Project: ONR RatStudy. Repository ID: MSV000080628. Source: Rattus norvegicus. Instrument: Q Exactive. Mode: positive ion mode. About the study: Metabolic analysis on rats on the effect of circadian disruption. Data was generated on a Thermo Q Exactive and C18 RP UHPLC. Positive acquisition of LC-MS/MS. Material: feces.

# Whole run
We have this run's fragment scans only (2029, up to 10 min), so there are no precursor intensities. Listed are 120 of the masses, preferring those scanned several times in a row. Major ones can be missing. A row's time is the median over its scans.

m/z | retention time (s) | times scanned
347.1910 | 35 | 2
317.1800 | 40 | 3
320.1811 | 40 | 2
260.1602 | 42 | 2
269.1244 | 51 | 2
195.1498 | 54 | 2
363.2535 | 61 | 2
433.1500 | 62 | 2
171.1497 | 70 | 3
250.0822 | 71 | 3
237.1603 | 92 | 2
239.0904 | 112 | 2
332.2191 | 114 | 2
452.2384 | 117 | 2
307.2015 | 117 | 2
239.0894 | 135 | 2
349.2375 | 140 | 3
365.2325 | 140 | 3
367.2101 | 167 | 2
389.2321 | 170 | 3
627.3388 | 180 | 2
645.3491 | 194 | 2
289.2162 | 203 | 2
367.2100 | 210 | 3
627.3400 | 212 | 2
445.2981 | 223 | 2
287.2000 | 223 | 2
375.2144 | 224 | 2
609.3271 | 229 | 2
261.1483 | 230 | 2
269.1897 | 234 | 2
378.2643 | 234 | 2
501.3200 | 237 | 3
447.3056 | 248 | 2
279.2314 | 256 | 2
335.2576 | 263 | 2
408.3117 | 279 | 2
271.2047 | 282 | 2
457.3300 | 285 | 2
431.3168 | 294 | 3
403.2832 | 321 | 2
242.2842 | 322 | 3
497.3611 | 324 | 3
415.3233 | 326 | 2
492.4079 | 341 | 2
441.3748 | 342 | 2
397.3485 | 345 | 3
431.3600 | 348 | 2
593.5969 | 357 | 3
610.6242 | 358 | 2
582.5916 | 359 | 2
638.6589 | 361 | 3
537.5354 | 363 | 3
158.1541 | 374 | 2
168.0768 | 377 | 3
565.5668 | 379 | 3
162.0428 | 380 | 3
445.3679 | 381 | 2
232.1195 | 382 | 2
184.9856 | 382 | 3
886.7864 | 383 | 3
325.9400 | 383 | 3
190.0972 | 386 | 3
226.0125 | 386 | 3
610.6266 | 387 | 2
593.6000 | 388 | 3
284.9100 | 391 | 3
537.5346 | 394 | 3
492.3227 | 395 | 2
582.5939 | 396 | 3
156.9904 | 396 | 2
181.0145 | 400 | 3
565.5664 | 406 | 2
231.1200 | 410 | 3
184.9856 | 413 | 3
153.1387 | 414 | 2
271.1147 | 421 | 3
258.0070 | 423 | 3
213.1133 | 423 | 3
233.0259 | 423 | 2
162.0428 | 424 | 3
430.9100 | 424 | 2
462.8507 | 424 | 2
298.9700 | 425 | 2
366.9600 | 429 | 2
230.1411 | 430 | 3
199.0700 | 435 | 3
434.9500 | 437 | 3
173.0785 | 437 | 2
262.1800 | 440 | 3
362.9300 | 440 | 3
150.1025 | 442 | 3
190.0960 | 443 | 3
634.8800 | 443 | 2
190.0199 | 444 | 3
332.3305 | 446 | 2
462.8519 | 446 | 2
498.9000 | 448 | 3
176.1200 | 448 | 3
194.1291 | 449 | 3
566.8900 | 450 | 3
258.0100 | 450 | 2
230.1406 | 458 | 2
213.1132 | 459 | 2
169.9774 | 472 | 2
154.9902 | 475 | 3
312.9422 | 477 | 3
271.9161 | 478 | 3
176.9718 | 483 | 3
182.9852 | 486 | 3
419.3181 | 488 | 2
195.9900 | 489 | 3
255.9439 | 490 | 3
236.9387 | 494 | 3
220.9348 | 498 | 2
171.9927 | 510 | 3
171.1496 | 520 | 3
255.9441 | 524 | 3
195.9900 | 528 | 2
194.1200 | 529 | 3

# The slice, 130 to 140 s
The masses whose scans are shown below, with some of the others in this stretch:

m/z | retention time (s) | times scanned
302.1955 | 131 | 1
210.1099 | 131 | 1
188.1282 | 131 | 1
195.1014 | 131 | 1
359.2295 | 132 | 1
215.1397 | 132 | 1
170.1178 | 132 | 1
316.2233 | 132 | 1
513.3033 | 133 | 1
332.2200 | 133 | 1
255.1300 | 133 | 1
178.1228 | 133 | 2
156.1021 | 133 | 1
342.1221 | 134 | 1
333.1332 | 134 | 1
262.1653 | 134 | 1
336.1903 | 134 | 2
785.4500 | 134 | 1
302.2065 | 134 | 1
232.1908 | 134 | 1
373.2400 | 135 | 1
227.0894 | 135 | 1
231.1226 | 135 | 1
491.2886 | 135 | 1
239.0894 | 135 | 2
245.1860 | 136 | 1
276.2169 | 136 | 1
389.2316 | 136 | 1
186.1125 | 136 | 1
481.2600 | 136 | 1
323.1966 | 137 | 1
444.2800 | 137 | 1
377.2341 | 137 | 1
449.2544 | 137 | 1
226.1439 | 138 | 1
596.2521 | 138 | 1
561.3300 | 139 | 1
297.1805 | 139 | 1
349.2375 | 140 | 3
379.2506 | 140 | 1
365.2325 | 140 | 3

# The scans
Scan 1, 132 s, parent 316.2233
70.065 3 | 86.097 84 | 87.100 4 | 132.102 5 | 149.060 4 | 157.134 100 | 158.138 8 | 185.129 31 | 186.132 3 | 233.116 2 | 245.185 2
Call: Ion C15H30N3O4+, likely [M+H]+ of C15H29N3O4; structure open. (p = 1.00).
Chance of each structure for C15H29N3O4 [M+H]+:
  Ala-Ile-Ile, CCC(C)C(NC(=O)C(NC(=O)C(C)N)C(C)CC)C(=O)O (0.08)
  Ala-Ile-Leu, CCC(C)C(NC(=O)C(C)N)C(=O)NC(CC(C)C)C(=O)O (0.06)
  Ala-Leu-Ile, CCC(C)C(NC(=O)C(CC(C)C)NC(=O)C(C)N)C(=O)O (0.05)
  Ala-Leu-Leu, CC(C)CC(NC(=O)C(CC(C)C)NC(=O)C(C)N)C(=O)O (0.03)
  something else (0.78)
Assigned peaks:
  185.129 = C9H17N2O2+
  157.134 = C8H17N2O+
  132.102 = C6H14NO2+
  86.097 = C5H12N+

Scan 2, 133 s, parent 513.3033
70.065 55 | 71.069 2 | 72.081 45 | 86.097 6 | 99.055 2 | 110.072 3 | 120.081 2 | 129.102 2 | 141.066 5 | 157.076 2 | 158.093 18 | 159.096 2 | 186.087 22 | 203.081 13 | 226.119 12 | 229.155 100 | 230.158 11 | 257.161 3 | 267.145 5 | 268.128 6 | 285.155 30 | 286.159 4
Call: Ion C23H41N6O7+, likely [M+H]+ of C23H40N6O7; structure open. (p = 0.92).
Chance of each structure for C23H40N6O7 [M+H]+:
  CCC(C)C(NC(=O)C1CCCN1C(=O)C(NC(=O)C(C)NC(=O)C(N)CC(N)=O)C(C)C)C(=O)O (in silico) (0.10)
  CC(C)CC(NC(=O)C1CCCN1C(=O)C(NC(=O)C(C)NC(=O)C(N)CC(N)=O)C(C)C)C(=O)O (in silico) (0.04)
  something else (0.86)
Assigned peaks:
  285.155 = C12H21N4O4+
  229.155 = C11H21N2O3+
  226.119 = C10H16N3O3+
  203.081 = C11H11N2O2+
  186.087 = C7H12N3O3+
  158.093 = C6H12N3O2+
  141.066 = C6H9N2O2+
  86.097 = C5H12N+
  72.081 = C4H10N+
  70.065 = C4H8N+

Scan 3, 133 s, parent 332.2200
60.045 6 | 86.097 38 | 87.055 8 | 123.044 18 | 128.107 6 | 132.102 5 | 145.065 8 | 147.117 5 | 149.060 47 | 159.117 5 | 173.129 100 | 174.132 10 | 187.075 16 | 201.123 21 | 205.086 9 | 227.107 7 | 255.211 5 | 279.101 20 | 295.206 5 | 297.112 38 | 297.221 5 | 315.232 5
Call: [M+H]+ of C15H29N3O5; a weak lead is Ser-Ile-Ile, CCC(C)C(NC(=O)C(NC(=O)C(N)CO)C(C)CC)C(=O)O or something close to it. (p = 0.51).
Chance of each structure for C15H29N3O5 [M+H]+:
  Ser-Ile-Ile, CCC(C)C(NC(=O)C(NC(=O)C(N)CO)C(C)CC)C(=O)O (0.08)
  Ser-Leu-Leu, CC(C)CC(NC(=O)C(CC(C)C)NC(=O)C(N)CO)C(=O)O (0.04)
  Ser-Ile-Leu, CCC(C)C(NC(=O)C(N)CO)C(=O)NC(CC(C)C)C(=O)O (0.03)
  something else (0.85)
Assigned peaks:
  201.123 = C9H17N2O3+
  173.129 = C8H17N2O2+
  159.117 = C12H15+
  149.060 = C9H9O2+
  147.117 = C11H15+
  145.065 = C10H9O+
  132.102 = C6H14NO2+
  128.107 = C7H14NO+
  123.044 = C7H7O2+
  87.055 = C3H7N2O+
  86.097 = C5H12N+
  60.045 = C2H6NO+

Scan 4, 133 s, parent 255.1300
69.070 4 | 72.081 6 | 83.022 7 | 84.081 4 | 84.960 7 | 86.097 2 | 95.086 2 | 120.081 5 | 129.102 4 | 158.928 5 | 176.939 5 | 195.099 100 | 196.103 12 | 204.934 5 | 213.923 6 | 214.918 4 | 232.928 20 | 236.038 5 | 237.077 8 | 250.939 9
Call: By mass alone: 72.081 C4H10N+. No confident formula. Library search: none.

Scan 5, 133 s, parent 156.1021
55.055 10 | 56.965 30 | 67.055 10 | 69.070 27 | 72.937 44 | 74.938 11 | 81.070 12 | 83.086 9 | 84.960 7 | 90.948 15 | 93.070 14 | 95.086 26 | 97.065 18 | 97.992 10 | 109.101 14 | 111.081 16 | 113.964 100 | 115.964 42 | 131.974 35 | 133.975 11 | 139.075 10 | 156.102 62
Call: Ion formula C8H14NO2+; adduct and structure open. Some main peaks are unassigned, so the spectrum may be mixed.

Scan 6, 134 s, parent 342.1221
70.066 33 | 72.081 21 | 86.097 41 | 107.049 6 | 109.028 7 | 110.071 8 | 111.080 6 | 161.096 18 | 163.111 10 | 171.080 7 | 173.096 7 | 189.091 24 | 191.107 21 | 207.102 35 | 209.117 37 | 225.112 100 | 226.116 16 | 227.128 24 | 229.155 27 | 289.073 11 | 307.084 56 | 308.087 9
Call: Ion formula probably C12H24NO8S+. Some main peaks are unassigned, so the spectrum may be mixed.

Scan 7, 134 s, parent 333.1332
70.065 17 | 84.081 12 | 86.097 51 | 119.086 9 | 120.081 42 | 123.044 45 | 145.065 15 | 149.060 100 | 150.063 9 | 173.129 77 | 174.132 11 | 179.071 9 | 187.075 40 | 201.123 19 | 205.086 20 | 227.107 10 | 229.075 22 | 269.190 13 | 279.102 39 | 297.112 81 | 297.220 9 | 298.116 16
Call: Precursor loses 2 H2O to 297.112, 3 H2O to 279.102, C6H10O4 to 187.075. By mass alone: 120.081 C8H10N+, 119.086 C9H11+, 86.097 C5H12N+, 84.081 C5H10N+, 70.065 C4H8N+. Often a marker: 120.081 (phenylalanine immonium), 86.097 (leucine or isoleucine immonium), 70.065 (proline immonium); isomers are possible. No confident formula. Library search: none.

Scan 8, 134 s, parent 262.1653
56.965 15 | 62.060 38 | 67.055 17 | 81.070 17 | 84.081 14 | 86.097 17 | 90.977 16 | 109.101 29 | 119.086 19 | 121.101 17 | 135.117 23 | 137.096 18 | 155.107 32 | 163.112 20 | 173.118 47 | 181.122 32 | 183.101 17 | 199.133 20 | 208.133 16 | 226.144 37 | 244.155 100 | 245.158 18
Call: Ion C12H24NO5+, likely [M+H]+ of C12H23NO5; structure open. (p = 0.96).
Assigned peaks:
  244.155 = C12H22NO4+ (H2O lost)
  226.144 = C12H20NO3+ (2 H2O lost)
  208.133 = C12H18NO2+ (3 H2O lost)
  199.133 = C11H19O3+ (CH5NO2 lost)
  183.101 = C10H15O3+
  181.122 = C11H17O2+
  173.118 = C9H17O3+ (C3H7NO2 lost)
  163.112 = C11H15O+
  155.107 = C9H15O2+
  137.096 = C9H13O+
  135.117 = C10H15+
  121.101 = C9H13+
  119.086 = C9H11+
  109.101 = C8H13+
  86.097 = C5H12N+
  84.081 = C5H10N+
  81.070 = C6H9+
  67.055 = C5H7+
  62.060 = C2H8NO+

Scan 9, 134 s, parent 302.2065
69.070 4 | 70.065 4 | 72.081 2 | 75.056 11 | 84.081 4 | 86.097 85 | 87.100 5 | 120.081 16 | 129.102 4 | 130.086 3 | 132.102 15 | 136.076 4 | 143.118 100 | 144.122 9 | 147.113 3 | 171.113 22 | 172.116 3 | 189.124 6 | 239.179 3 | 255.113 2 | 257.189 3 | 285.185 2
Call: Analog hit: Gly-Ile | CCC(C)C(NC(=O)CN)C(=O)O | [M+H]+ | delta +113.0841 | +C6H11NO. (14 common, 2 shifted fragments) That gives C14H27N3O4 ([M+H]+). Probably a leucine or isoleucine residue added; the site is not known. The formula is firmer than the structure.
Assigned peaks:
  189.124 = C8H17N2O3+
  171.113 = C8H15N2O2+
  147.113 = C6H15N2O2+
  143.118 = C7H15N2O+
  132.102 = C6H14NO2+
  130.086 = C6H12NO2+
  129.102 = C6H13N2O+
  120.081 = C8H10N+
  86.097 = C5H12N+
  84.081 = C5H10N+
  75.056 = C2H7N2O+
  72.081 = C4H10N+
  70.065 = C4H8N+
  69.070 = C5H9+

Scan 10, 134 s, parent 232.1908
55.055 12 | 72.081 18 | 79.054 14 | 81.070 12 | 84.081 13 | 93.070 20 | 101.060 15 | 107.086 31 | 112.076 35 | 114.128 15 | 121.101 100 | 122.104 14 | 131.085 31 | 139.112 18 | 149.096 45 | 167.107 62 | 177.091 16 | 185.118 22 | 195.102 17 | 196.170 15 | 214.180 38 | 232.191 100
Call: Ion formula probably C12H26NO3+. (p = 0.57).
Assigned peaks:
  232.191 = C12H26NO3+ precursor
  214.180 = C12H24NO2+ (H2O lost)
  196.170 = C12H22NO+ (2 H2O lost)
  139.112 = C9H15O+
  121.101 = C9H13+
  114.128 = C7H16N+
  112.076 = C6H10NO+
  107.086 = C8H11+
  101.060 = C5H9O2+
  93.070 = C7H9+
  84.081 = C5H10N+
  81.070 = C6H9+
  79.054 = C6H7+
  72.081 = C4H10N+
  55.055 = C4H7+

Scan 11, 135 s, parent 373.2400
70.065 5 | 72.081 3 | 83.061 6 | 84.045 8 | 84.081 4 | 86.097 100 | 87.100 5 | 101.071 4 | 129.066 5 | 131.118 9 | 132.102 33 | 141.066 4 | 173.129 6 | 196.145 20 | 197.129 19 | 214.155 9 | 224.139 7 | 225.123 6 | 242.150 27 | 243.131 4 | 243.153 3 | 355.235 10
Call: By mass alone: 86.097 C5H12N+, 84.045 C4H6NO+, 83.061 C4H7N2+. Often a marker: 86.097 (leucine or isoleucine immonium); isomers are possible. No confident formula. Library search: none.

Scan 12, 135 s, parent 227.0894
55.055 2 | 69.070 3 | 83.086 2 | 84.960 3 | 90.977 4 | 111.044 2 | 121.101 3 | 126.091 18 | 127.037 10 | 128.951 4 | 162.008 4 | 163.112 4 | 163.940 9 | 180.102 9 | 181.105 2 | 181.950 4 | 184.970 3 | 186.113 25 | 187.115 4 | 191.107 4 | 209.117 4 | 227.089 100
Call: Ion formula probably C9H16NaO5+.

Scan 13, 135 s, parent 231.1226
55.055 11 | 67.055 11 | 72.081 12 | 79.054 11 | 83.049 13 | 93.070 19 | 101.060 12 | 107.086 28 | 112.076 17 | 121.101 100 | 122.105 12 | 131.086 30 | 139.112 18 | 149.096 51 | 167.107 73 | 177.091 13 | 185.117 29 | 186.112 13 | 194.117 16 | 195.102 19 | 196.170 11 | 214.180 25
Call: C11H19O5+ fits the precursor's mass; [M+H]+ of C11H18O5. Structure not assigned.
Assigned peaks:
  195.102 = C11H15O3+ (2 H2O lost)
  185.117 = C10H17O3+ (CH2O2 lost)
  177.091 = C11H13O2+ (3 H2O lost)
  167.107 = C10H15O2+ (CH2O2 + H2O lost)
  149.096 = C10H13O+
  139.112 = C9H15O+ (C2H4O4 lost)
  131.086 = C10H11+
  121.101 = C9H13+
  107.086 = C8H11+
  101.060 = C5H9O2+
  93.070 = C7H9+
  83.049 = C5H7O+
  79.054 = C6H7+
  67.055 = C5H7+
  55.055 = C4H7+

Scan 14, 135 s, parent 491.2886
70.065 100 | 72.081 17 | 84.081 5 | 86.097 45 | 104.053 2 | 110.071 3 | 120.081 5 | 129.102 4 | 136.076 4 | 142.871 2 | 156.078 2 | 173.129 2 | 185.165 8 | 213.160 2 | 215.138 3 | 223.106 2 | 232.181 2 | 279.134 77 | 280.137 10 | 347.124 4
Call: Ion C25H39N4O6+, likely [M+H]+ of C25H38N4O6; structure open. (p = 0.99).
Chance of each structure for C25H38N4O6 [M+H]+:
  CCC(C)C(N)C(=O)NC(C(=O)N1CCCC1C(=O)NC(Cc1ccc(O)cc1)C(=O)O)C(C)C (in silico) (0.08)
  CCC(C)C(NC(=O)C(N)C(C)C)C(=O)N1CCCC1C(=O)NC(Cc1ccc(O)cc1)C(=O)O (in silico) (0.03)
  something else (0.89)
Assigned peaks:
  347.124 = C17H19N2O6+
  279.134 = C14H19N2O4+
  185.165 = C10H21N2O+
  129.102 = C6H13N2O+
  120.081 = C8H10N+
  86.097 = C5H12N+
  84.081 = C5H10N+
  72.081 = C4H10N+
  70.065 = C4H8N+

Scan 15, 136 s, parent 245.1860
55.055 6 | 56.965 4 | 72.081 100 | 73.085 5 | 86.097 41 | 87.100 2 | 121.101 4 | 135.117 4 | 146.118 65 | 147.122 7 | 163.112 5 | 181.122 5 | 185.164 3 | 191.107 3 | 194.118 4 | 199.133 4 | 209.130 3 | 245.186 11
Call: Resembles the [M+H]+ spectrum of ValylIsoleucine (CCC(C)C(NC(=O)C(N)C(C)C)C(=O)O, m/z 231.1703); the precursor differs by +CH2. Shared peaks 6, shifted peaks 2. So [M+H]+ of C12H24N2O3. Most simply one more CH2 (methylated form or homolog), position undetermined. The formula is firmer than the structure.
Assigned peaks:
  245.186 = C12H25N2O3+ precursor
  185.164 = C10H21N2O+ (C2H4O2 lost)
  146.118 = C7H16NO2+ (C5H9NO lost)
  86.097 = C5H12N+
  72.081 = C4H10N+
  55.055 = C4H7+

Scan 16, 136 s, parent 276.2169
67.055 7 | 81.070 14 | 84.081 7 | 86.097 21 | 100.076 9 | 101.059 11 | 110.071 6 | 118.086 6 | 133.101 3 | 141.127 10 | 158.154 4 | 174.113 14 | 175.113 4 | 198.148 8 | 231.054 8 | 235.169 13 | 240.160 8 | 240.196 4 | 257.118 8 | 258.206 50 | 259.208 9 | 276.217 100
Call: Ion formula probably C14H30NO4+. (p = 0.85).
Assigned peaks:
  276.217 = C14H30NO4+ precursor
  258.206 = C14H28NO3+ (H2O lost)
  240.196 = C14H26NO2+ (2 H2O lost)
  198.148 = C11H20NO2+
  174.113 = C8H16NO3+
  158.154 = C9H20NO+
  141.127 = C9H17O+
  133.101 = C10H13+
  118.086 = C5H12NO2+
  101.059 = C5H9O2+
  100.076 = C5H10NO+
  86.097 = C5H12N+
  84.081 = C5H10N+
  81.070 = C6H9+
  67.055 = C5H7+

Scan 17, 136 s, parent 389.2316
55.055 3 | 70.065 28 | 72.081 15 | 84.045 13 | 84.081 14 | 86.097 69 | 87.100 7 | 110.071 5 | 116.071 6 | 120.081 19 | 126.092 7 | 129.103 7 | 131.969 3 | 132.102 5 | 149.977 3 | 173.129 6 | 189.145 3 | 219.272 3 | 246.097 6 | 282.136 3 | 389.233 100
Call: By mass alone: 120.081 C8H10N+, 116.071 C5H10NO2+, 86.097 C5H12N+, 84.081 C5H10N+, 84.045 C4H6NO+, 72.081 C4H10N+, 70.065 C4H8N+. Often a marker: 120.081 (phenylalanine immonium), 86.097 (leucine or isoleucine immonium), 84.081 (lysine or pipecolate immonium); isomers are possible. No confident formula. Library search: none.

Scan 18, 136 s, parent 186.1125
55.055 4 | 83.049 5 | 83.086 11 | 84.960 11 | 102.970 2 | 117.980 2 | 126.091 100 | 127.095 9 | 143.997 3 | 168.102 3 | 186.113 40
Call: Ion C9H16NO3+, likely [M+H]+ of C9H15NO3; structure open. (p = 0.93).
Assigned peaks:
  186.113 = C9H16NO3+ precursor
  126.091 = C7H12NO+ (C2H4O2 lost)
  83.086 = C6H11+
  83.049 = C5H7O+
  55.055 = C4H7+

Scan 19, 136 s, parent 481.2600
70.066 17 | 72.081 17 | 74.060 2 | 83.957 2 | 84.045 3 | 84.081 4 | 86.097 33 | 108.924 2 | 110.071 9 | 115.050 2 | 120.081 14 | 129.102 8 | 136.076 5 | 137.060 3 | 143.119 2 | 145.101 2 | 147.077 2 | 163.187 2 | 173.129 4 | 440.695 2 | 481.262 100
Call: By mass alone: 145.101 C11H13+, 143.119 C7H15N2O+, 120.081 C8H10N+, 86.097 C5H12N+, 84.081 C5H10N+, 84.045 C4H6NO+, 74.060 C3H8NO+, 72.081 C4H10N+, 70.066 C4H8N+. Often a marker: 120.081 (phenylalanine immonium), 86.097 (leucine or isoleucine immonium), 70.066 (proline immonium); isomers are possible. No confident formula. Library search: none.

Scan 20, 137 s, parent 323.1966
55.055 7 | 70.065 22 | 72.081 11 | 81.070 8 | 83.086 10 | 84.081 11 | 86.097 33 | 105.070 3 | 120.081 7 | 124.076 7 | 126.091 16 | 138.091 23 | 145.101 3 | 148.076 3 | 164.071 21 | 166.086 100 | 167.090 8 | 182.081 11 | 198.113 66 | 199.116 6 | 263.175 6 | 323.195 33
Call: Ion formula probably C17H27N2O4+. This spectrum alone may not be enough to confirm it. (p = 0.68).
Assigned peaks:
  323.195 = C17H27N2O4+ precursor
  263.175 = C15H23N2O2+ (C2H4O2 lost)
  198.113 = C10H16NO3+
  182.081 = C9H12NO3+
  166.086 = C9H12NO2+
  164.071 = C9H10NO2+
  138.091 = C8H12NO+
  126.091 = C7H12NO+
  124.076 = C7H10NO+
  120.081 = C8H10N+
  86.097 = C5H12N+
  84.081 = C5H10N+
  83.086 = C6H11+
  81.070 = C6H9+
  72.081 = C4H10N+
  70.065 = C4H8N+
  55.055 = C4H7+

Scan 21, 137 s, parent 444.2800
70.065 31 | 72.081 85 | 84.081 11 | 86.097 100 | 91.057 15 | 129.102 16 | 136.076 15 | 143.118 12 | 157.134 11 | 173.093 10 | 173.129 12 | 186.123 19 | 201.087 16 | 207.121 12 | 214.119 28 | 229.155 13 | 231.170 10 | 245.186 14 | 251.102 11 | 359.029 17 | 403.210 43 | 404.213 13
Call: Ion C20H38N5O6+, likely [M+H]+ of C20H37N5O6; structure open. (p = 0.94).
Assigned peaks:
  245.186 = C12H25N2O3+
  231.170 = C11H23N2O3+
  229.155 = C11H21N2O3+
  214.119 = C9H16N3O3+
  201.087 = C8H13N2O4+
  186.123 = C8H16N3O2+
  173.129 = C8H17N2O2+
  173.093 = C7H13N2O3+
  157.134 = C8H17N2O+
  143.118 = C7H15N2O+
  136.076 = C8H10NO+
  129.102 = C6H13N2O+
  86.097 = C5H12N+
  84.081 = C5H10N+
  72.081 = C4H10N+
  70.065 = C4H8N+

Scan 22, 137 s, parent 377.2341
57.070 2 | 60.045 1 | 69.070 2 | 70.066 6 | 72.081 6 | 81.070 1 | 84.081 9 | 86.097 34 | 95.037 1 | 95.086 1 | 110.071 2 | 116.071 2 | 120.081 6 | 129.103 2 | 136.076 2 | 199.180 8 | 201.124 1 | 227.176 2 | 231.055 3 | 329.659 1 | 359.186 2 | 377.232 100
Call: By mass alone: 120.081 C8H10N+, 116.071 C5H10NO2+, 86.097 C5H12N+, 84.081 C5H10N+, 72.081 C4H10N+, 70.066 C4H8N+, 57.070 C4H9+. Often a marker: 120.081 (phenylalanine immonium), 86.097 (leucine or isoleucine immonium), 84.081 (lysine or pipecolate immonium); isomers are possible. No confident formula. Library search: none.

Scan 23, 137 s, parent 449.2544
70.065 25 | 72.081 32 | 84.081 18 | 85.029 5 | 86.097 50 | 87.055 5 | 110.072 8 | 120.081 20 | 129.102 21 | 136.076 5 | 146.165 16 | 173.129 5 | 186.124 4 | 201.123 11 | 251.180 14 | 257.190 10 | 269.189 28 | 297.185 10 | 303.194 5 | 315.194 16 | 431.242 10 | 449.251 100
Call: Ion formula probably C26H33N4O3+. (p = 0.55).
Assigned peaks:
  449.251 = C26H33N4O3+ precursor
  431.242 = C26H31N4O2+ (H2O lost)
  303.194 = C19H27O3+
  297.185 = C20H25O2+
  269.189 = C19H25O+
  257.190 = C18H25O+
  251.180 = C19H23+
  201.123 = C9H17N2O3+
  186.124 = C8H16N3O2+
  173.129 = C8H17N2O2+
  146.165 = C7H20N3+
  136.076 = C8H10NO+
  129.102 = C6H13N2O+
  120.081 = C8H10N+
  110.072 = C5H8N3+
  87.055 = C3H7N2O+
  86.097 = C5H12N+
  85.029 = C4H5O2+
  84.081 = C5H10N+
  72.081 = C4H10N+
  70.065 = C4H8N+

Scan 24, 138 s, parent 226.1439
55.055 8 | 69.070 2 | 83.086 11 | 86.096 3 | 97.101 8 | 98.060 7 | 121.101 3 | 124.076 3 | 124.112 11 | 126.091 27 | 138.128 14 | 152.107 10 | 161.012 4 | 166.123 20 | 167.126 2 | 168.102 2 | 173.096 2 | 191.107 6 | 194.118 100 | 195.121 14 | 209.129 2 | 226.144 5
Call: Ion C12H20NO3+, likely [M+H]+ of C12H19NO3; structure open. (p = 0.87).
Assigned peaks:
  226.144 = C12H20NO3+ precursor
  194.118 = C11H16NO2+ (CH4O lost)
  191.107 = C12H15O2+ (H2O + NH3 lost)
  166.123 = C10H16NO+ (C2H4O2 lost)
  152.107 = C9H14NO+ (C3H6O2 lost)
  138.128 = C9H16N+ (C3H4O3 lost)
  126.091 = C7H12NO+
  124.112 = C8H14N+
  98.060 = C5H8NO+
  97.101 = C7H13+
  83.086 = C6H11+
  55.055 = C4H7+

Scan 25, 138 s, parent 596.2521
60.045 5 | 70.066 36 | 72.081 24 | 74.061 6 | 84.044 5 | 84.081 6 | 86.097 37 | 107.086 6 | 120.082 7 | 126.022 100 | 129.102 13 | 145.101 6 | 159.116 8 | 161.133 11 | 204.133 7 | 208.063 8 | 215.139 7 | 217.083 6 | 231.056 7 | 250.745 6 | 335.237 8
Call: Ion C26H46NO10S2+, likely [M+H]+ of C26H45NO10S2; structure open. (p = 0.81). Likely class: Steroids and steroid derivatives. This scan alone may not settle the call.
Assigned peaks:
  335.237 = C24H31O+
  208.063 = C7H14NO4S+
  161.133 = C12H17+
  159.116 = C12H15+
  145.101 = C11H13+
  126.022 = C2H8NO3S+
  120.082 = C8H10N+
  107.086 = C8H11+
  86.097 = C5H12N+
  84.081 = C5H10N+
  84.044 = C4H6NO+
  74.061 = C3H8NO+
  72.081 = C4H10N+
  70.066 = C4H8N+
  60.045 = C2H6NO+

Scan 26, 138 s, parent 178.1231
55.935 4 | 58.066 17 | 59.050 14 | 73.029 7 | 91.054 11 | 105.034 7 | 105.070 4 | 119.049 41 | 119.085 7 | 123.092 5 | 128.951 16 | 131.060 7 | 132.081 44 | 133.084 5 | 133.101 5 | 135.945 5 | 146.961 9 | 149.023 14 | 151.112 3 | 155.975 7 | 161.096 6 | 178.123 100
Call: Ion C11H16NO+, likely [M+H]+ of C11H15NO; structure open. (p = 0.92).
Assigned peaks:
  178.123 = C11H16NO+ precursor
  161.096 = C11H13O+ (NH3 lost)
  151.112 = C10H15O+ (HCN lost)
  133.101 = C10H13+ (CH3NO lost)
  132.081 = C9H10N+ (C2H6O lost)
  119.085 = C9H11+ (C2H5NO lost)
  119.049 = C8H7O+ (C3H9N lost)
  105.070 = C8H9+ (C3H7NO lost)
  105.034 = C7H5O+ (C4H11N lost)
  91.054 = C7H7+ (C4H9NO lost)
  59.050 = C3H7O+
  58.066 = C3H8N+

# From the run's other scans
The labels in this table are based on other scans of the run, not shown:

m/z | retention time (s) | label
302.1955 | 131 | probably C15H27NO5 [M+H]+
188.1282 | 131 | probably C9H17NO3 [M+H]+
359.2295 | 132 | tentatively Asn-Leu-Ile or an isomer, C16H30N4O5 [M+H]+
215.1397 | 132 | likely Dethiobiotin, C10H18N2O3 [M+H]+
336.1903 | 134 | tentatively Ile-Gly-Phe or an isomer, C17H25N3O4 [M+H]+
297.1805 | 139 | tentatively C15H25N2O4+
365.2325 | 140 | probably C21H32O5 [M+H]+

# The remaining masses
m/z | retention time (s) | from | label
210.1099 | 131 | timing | probably [M+Na]+ of the molecule that gives 188.1282 (C9H17NO3)
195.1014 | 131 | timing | probably [M+H-2H2O]+ of the molecule that gives 231.1226 (C11H18O5)
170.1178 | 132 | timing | probably [M+H-H2O]+ of the molecule that gives 188.1282 (C9H17NO3)
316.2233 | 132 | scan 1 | probably C15H29N3O4 [M+H]+
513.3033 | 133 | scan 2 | probably C23H40N6O7 [M+H]+
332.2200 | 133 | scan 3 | tentatively Ser-Ile-Ile or an isomer, C15H29N3O5 [M+H]+
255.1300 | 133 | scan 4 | no label
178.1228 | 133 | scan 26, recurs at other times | probably C11H15NO [M+H]+ (perhaps background, or a peak's tail)
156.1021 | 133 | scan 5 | probably C8H14NO2+ (the spectrum may be mixed)
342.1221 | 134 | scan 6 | tentatively C12H24NO8S+ (the spectrum may be mixed)
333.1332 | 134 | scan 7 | no label
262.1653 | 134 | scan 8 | probably C12H23NO5 [M+H]+
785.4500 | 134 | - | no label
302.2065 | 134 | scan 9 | probably C14H27N3O4 [M+H]+
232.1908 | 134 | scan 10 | tentatively C12H26NO3+
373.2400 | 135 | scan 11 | no label
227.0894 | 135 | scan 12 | tentatively C9H16NaO5+
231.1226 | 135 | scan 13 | probably C11H18O5 [M+H]+
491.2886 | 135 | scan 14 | probably C25H38N4O6 [M+H]+
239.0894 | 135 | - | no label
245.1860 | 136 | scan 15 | probably C12H24N2O3 [M+H]+
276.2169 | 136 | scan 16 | tentatively C14H30NO4+
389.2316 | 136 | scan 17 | no label
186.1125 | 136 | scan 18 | probably C9H15NO3 [M+H]+
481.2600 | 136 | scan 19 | no label
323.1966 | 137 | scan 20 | tentatively C17H27N2O4+
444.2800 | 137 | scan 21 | probably C20H37N5O6 [M+H]+
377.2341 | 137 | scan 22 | no label
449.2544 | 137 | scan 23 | tentatively C26H33N4O3+
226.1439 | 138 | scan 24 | probably C12H19NO3 [M+H]+
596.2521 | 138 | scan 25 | probably C26H45NO10S2 [M+H]+
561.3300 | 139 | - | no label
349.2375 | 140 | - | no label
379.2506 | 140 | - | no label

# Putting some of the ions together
- At 131 s, 3 masses probably come from one molecule, C9H17NO3: 188.1282 [M+H]+, 210.1099 [M+Na]+ and 170.1178 [M+H-H2O]+.
- At 135 s, 2 masses probably come from one molecule, C11H18O5: 231.1226 [M+H]+ and 195.1014 [M+H-2H2O]+.